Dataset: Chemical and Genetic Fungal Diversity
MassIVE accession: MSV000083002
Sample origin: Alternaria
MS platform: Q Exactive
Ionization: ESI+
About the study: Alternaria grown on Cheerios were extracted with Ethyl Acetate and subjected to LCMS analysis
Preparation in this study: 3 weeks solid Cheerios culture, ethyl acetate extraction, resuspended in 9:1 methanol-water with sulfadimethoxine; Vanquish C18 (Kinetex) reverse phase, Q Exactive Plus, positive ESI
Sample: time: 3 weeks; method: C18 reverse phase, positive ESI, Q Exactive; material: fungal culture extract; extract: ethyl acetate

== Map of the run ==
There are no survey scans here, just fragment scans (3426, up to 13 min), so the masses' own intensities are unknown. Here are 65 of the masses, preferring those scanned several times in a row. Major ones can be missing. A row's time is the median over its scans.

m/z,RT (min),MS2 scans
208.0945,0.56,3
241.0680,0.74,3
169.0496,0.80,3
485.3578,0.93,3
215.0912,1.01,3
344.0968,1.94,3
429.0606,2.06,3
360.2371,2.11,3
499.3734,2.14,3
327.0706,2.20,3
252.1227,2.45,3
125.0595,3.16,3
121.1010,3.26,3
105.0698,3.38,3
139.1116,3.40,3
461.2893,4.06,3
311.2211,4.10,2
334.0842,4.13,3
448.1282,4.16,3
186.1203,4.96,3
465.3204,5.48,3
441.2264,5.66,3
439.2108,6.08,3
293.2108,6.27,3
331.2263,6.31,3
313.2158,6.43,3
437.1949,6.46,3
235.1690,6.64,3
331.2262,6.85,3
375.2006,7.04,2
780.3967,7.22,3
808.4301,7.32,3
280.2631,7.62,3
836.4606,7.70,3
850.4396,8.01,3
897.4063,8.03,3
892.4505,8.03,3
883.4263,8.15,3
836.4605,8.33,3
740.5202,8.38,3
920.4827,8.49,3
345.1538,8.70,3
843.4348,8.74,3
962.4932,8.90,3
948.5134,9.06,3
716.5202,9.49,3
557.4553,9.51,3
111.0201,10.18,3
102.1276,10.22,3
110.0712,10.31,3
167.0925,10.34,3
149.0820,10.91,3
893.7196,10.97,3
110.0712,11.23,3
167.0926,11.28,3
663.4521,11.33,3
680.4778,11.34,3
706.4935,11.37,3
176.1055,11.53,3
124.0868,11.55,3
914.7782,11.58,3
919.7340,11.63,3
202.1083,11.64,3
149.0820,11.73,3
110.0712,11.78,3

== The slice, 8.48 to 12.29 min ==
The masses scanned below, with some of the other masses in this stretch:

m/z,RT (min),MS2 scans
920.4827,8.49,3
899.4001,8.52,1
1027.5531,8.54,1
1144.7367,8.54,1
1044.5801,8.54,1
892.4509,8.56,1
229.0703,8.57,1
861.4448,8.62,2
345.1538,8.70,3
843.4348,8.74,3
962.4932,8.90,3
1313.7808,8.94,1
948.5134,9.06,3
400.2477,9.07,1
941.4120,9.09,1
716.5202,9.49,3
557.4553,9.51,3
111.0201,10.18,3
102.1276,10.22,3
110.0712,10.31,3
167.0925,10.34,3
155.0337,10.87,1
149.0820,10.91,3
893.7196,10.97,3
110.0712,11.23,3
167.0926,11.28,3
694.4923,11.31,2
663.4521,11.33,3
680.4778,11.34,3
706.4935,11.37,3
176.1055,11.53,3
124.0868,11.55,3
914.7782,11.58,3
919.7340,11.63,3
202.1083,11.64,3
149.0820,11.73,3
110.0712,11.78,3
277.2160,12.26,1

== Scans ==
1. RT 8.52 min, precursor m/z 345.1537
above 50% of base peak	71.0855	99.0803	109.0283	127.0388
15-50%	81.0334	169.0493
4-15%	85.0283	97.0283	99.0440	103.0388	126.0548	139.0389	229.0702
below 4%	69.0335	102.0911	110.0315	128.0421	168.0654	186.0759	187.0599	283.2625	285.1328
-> Ion formula probably C16H25O8+.
Assigned peaks:
  229.0702 C10H13O6+
  169.0493 C8H9O4+
  139.0389 C7H7O3+
  127.0388 C6H7O3+
  109.0283 C6H5O2+
  103.0388 C4H7O3+
  99.0803 C6H11O+
  99.0440 C5H7O2+
  97.0283 C5H5O2+
  85.0283 C4H5O2+
  81.0334 C5H5O+
  71.0855 C5H11+

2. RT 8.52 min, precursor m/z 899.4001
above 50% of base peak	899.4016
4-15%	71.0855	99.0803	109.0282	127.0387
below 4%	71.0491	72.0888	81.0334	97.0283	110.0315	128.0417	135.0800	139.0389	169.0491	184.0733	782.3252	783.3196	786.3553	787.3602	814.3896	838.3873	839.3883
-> Ion formula probably C42H68KO18+. Another ion of the same compound would help confirm this.
Assigned peaks:
  899.4016 C42H68KO18+ precursor
  786.3553 C40H59KO13+•
  783.3196 C36H56KO16+
  782.3252 C40H55KO13+•
  169.0491 C8H9O4+
  139.0389 C7H7O3+
  135.0800 C9H11O+
  127.0387 C6H7O3+
  109.0282 C6H5O2+
  99.0803 C6H11O+
  97.0283 C5H5O2+
  81.0334 C5H5O+
  71.0855 C5H11+
  71.0491 C4H7O+

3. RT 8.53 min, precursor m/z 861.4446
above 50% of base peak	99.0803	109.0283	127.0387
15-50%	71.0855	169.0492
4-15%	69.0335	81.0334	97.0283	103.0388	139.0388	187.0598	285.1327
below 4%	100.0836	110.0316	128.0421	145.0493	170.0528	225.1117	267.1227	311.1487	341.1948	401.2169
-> Ion formula probably C42H69O18+. Another ion of the same compound would help confirm this.
Assigned peaks:
  285.1327 C14H21O6+
  187.0598 C8H11O5+
  169.0492 C8H9O4+
  139.0388 C7H7O3+
  127.0387 C6H7O3+
  109.0283 C6H5O2+
  103.0388 C4H7O3+
  99.0803 C6H11O+
  97.0283 C5H5O2+
  81.0334 C5H5O+
  71.0855 C5H11+
  69.0335 C4H5O+

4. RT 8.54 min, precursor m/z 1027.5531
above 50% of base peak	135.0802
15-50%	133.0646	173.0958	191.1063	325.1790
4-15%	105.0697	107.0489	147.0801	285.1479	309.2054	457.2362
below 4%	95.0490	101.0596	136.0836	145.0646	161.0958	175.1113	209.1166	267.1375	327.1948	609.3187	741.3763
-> Ion formula probably C63H79O12+.
Assigned peaks:
  457.2362 C30H33O4+
  325.1790 C21H25O3+
  309.2054 C18H29O4+
  285.1479 C18H21O3+
  191.1063 C12H15O2+
  173.0958 C12H13O+
  147.0801 C10H11O+
  135.0802 C9H11O+
  133.0646 C9H9O+
  107.0489 C7H7O+
  105.0697 C8H9+

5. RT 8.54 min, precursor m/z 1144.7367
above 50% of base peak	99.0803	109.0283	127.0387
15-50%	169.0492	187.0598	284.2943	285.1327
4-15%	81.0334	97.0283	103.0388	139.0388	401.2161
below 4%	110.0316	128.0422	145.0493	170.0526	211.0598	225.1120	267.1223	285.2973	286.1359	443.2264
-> By mass alone: 169.0492 C8H9O4+, 139.0388 C7H7O3+, 127.0387 C6H7O3+, 109.0283 C6H5O2+, 103.0388 C4H7O3+, 99.0803 C6H11O+, 97.0283 C5H5O2+, 81.0334 C5H5O+. No confident formula. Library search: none.

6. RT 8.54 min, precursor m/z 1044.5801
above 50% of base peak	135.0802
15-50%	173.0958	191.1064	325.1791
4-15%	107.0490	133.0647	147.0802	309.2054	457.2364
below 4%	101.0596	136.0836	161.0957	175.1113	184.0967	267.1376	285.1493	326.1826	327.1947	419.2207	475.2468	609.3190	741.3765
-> C63H82NO12+; most likely C63H78O12 as [M+NH4]+. No structure assigned.
Assigned peaks:
  457.2364 C30H33O4+
  325.1791 C21H25O3+
  309.2054 C18H29O4+
  191.1064 C12H15O2+
  173.0958 C12H13O+
  147.0802 C10H11O+
  135.0802 C9H11O+
  133.0647 C9H9O+
  107.0490 C7H7O+

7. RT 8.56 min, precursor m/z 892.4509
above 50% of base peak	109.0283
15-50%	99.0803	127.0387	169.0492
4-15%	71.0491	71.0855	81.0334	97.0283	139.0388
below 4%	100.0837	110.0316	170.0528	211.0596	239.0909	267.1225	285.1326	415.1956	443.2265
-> Ion formula probably C42H70NO19+.
Assigned peaks:
  169.0492 C8H9O4+
  139.0388 C7H7O3+
  127.0387 C6H7O3+
  109.0283 C6H5O2+
  99.0803 C6H11O+
  97.0283 C5H5O2+
  81.0334 C5H5O+
  71.0855 C5H11+
  71.0491 C4H7O+

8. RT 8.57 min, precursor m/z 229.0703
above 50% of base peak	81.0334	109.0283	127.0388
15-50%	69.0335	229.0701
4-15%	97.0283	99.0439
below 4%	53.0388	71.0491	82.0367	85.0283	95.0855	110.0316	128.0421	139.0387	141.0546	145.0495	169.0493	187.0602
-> Composition C10H13O6+; not identified further.
Assigned peaks:
  229.0701 C10H13O6+ precursor
  127.0388 C6H7O3+
  109.0283 C6H5O2+
  99.0439 C5H7O2+
  97.0283 C5H5O2+
  81.0334 C5H5O+
  69.0335 C4H5O+

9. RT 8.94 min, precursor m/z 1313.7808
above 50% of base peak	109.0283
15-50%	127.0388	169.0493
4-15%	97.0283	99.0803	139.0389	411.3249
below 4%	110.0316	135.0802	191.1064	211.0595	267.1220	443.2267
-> By mass alone: 169.0493 C8H9O4+, 139.0389 C7H7O3+, 127.0388 C6H7O3+, 109.0283 C6H5O2+, 99.0803 C6H11O+, 97.0283 C5H5O2+. No confident formula. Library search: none.

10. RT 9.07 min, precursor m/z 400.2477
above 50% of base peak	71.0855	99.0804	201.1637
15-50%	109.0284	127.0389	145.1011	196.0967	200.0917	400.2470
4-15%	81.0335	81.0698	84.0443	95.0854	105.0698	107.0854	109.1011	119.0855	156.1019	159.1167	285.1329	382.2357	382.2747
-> C24H34NO4+; most likely C24H33NO4 as [M+H]+. No structure assigned.
Assigned peaks:
  400.2470 C24H34NO4+ precursor
  201.1637 C15H21+
  200.0917 C9H14NO4+
  196.0967 C10H14NO3+
  159.1167 C12H15+
  156.1019 C8H14NO2+
  145.1011 C11H13+
  127.0389 C6H7O3+
  119.0855 C9H11+
  109.1011 C8H13+
  109.0284 C6H5O2+
  107.0854 C8H11+
  105.0698 C8H9+
  99.0804 C6H11O+
  95.0854 C7H11+
  84.0443 C4H6NO+
  81.0698 C6H9+
  81.0335 C5H5O+
  71.0855 C5H11+
Structure candidates for C24H33NO4 [M+H]+, most likely first:
  0.29 CC=CC=CC1C=CC2CC(C)CCC2C1(C)C(=O)C1C(=O)NC(C(C)O)C1=O
  0.20 CC=CC=CC1C=CC2CC(C)CCC2C1(C)C(O)=C1C(=O)C(CO)N(C)C1=O
  0.51 other

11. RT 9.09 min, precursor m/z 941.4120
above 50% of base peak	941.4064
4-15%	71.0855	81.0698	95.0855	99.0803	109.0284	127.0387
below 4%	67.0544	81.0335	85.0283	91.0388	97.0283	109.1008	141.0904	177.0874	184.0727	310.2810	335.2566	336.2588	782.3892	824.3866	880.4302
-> By mass alone: 141.0904 C8H13O2+, 127.0387 C6H7O3+, 109.1008 C8H13+, 109.0284 C6H5O2+, 99.0803 C6H11O+, 97.0283 C5H5O2+, 95.0855 C7H11+, 91.0388 C3H7O3+, 85.0283 C4H5O2+, 81.0698 C6H9+, 81.0335 C5H5O+, 71.0855 C5H11+, 67.0544 C5H7+. No confident formula. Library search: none.

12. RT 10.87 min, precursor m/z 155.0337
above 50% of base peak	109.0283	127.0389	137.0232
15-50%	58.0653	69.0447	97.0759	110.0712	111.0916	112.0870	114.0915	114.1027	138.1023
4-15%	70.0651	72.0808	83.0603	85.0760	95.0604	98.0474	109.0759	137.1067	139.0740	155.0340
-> Neutral losses: H2O to 137.0232, CO to 127.0389, CH2O2 to 109.0283. By mass alone: 127.0389 C6H7O3+, 109.0283 C6H5O2+. No confident formula. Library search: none.

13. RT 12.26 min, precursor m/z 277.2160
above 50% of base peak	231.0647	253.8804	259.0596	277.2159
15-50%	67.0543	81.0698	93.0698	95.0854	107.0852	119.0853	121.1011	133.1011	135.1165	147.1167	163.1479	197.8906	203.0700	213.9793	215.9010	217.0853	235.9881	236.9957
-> Composition C18H29O2+; not identified further.
Assigned peaks:
  277.2159 C18H29O2+ precursor
  163.1479 C12H19+
  147.1167 C11H15+
  135.1165 C10H15+
  133.1011 C10H13+
  121.1011 C9H13+
  119.0853 C9H11+
  107.0852 C8H11+
  95.0854 C7H11+
  93.0698 C7H9+
  81.0698 C6H9+
  67.0543 C5H7+

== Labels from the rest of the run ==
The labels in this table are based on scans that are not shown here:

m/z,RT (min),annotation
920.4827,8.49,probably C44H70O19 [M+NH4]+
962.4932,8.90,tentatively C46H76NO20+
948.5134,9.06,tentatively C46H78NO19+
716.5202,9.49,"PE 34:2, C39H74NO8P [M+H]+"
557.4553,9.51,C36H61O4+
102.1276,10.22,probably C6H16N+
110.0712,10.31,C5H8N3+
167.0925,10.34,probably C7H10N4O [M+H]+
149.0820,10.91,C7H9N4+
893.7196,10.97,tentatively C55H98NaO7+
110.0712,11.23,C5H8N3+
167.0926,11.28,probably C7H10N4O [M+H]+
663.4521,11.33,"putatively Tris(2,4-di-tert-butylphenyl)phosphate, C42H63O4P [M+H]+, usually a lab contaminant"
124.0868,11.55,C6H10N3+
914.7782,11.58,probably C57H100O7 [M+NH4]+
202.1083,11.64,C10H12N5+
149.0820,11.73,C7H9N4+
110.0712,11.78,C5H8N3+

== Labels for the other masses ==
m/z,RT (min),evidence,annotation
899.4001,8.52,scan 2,tentatively C42H68KO18+
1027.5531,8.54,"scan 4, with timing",probably [M+H]+ of the molecule that gives 1044.5801 (C63H78O12)
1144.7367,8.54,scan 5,unlabelled
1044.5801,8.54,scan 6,probably C63H78O12 [M+NH4]+
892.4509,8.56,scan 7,tentatively C42H70NO19+
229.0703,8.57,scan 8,C10H13O6+
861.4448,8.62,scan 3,tentatively C42H69O18+
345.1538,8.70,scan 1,tentatively C16H25O8+
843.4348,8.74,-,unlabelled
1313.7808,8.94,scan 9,unlabelled
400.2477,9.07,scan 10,probably C24H33NO4 [M+H]+
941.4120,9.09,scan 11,unlabelled
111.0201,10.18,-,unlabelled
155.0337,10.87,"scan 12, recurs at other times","unlabelled (perhaps background, or a peak's tail)"
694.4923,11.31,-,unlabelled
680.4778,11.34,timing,"probably [M+NH4]+ of the molecule that gives 663.4521 (putatively Tris(2,4-di-tert-butylphenyl)phosphate), usually a lab contaminant"
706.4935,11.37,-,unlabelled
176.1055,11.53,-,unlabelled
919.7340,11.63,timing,probably [M+Na]+ of the molecule that gives 914.7782 (C57H100O7)
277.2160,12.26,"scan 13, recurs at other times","C18H29O2+ (perhaps background, or a peak's tail)"

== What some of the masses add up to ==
- At 8.54 min, 2 masses probably come from one molecule, C63H78O12: 1044.5801 [M+NH4]+ and 1027.5531 [M+H]+.
- At 11.33 min, 2 masses probably come from one molecule, putatively Tris(2,4-di-tert-butylphenyl)phosphate (C42H63O4P), usually a lab contaminant: 663.4521 [M+H]+ and 680.4778 [M+NH4]+.
- At 11.58 min, 2 masses probably come from one molecule, C57H100O7: 914.7782 [M+NH4]+ and 919.7340 [M+Na]+.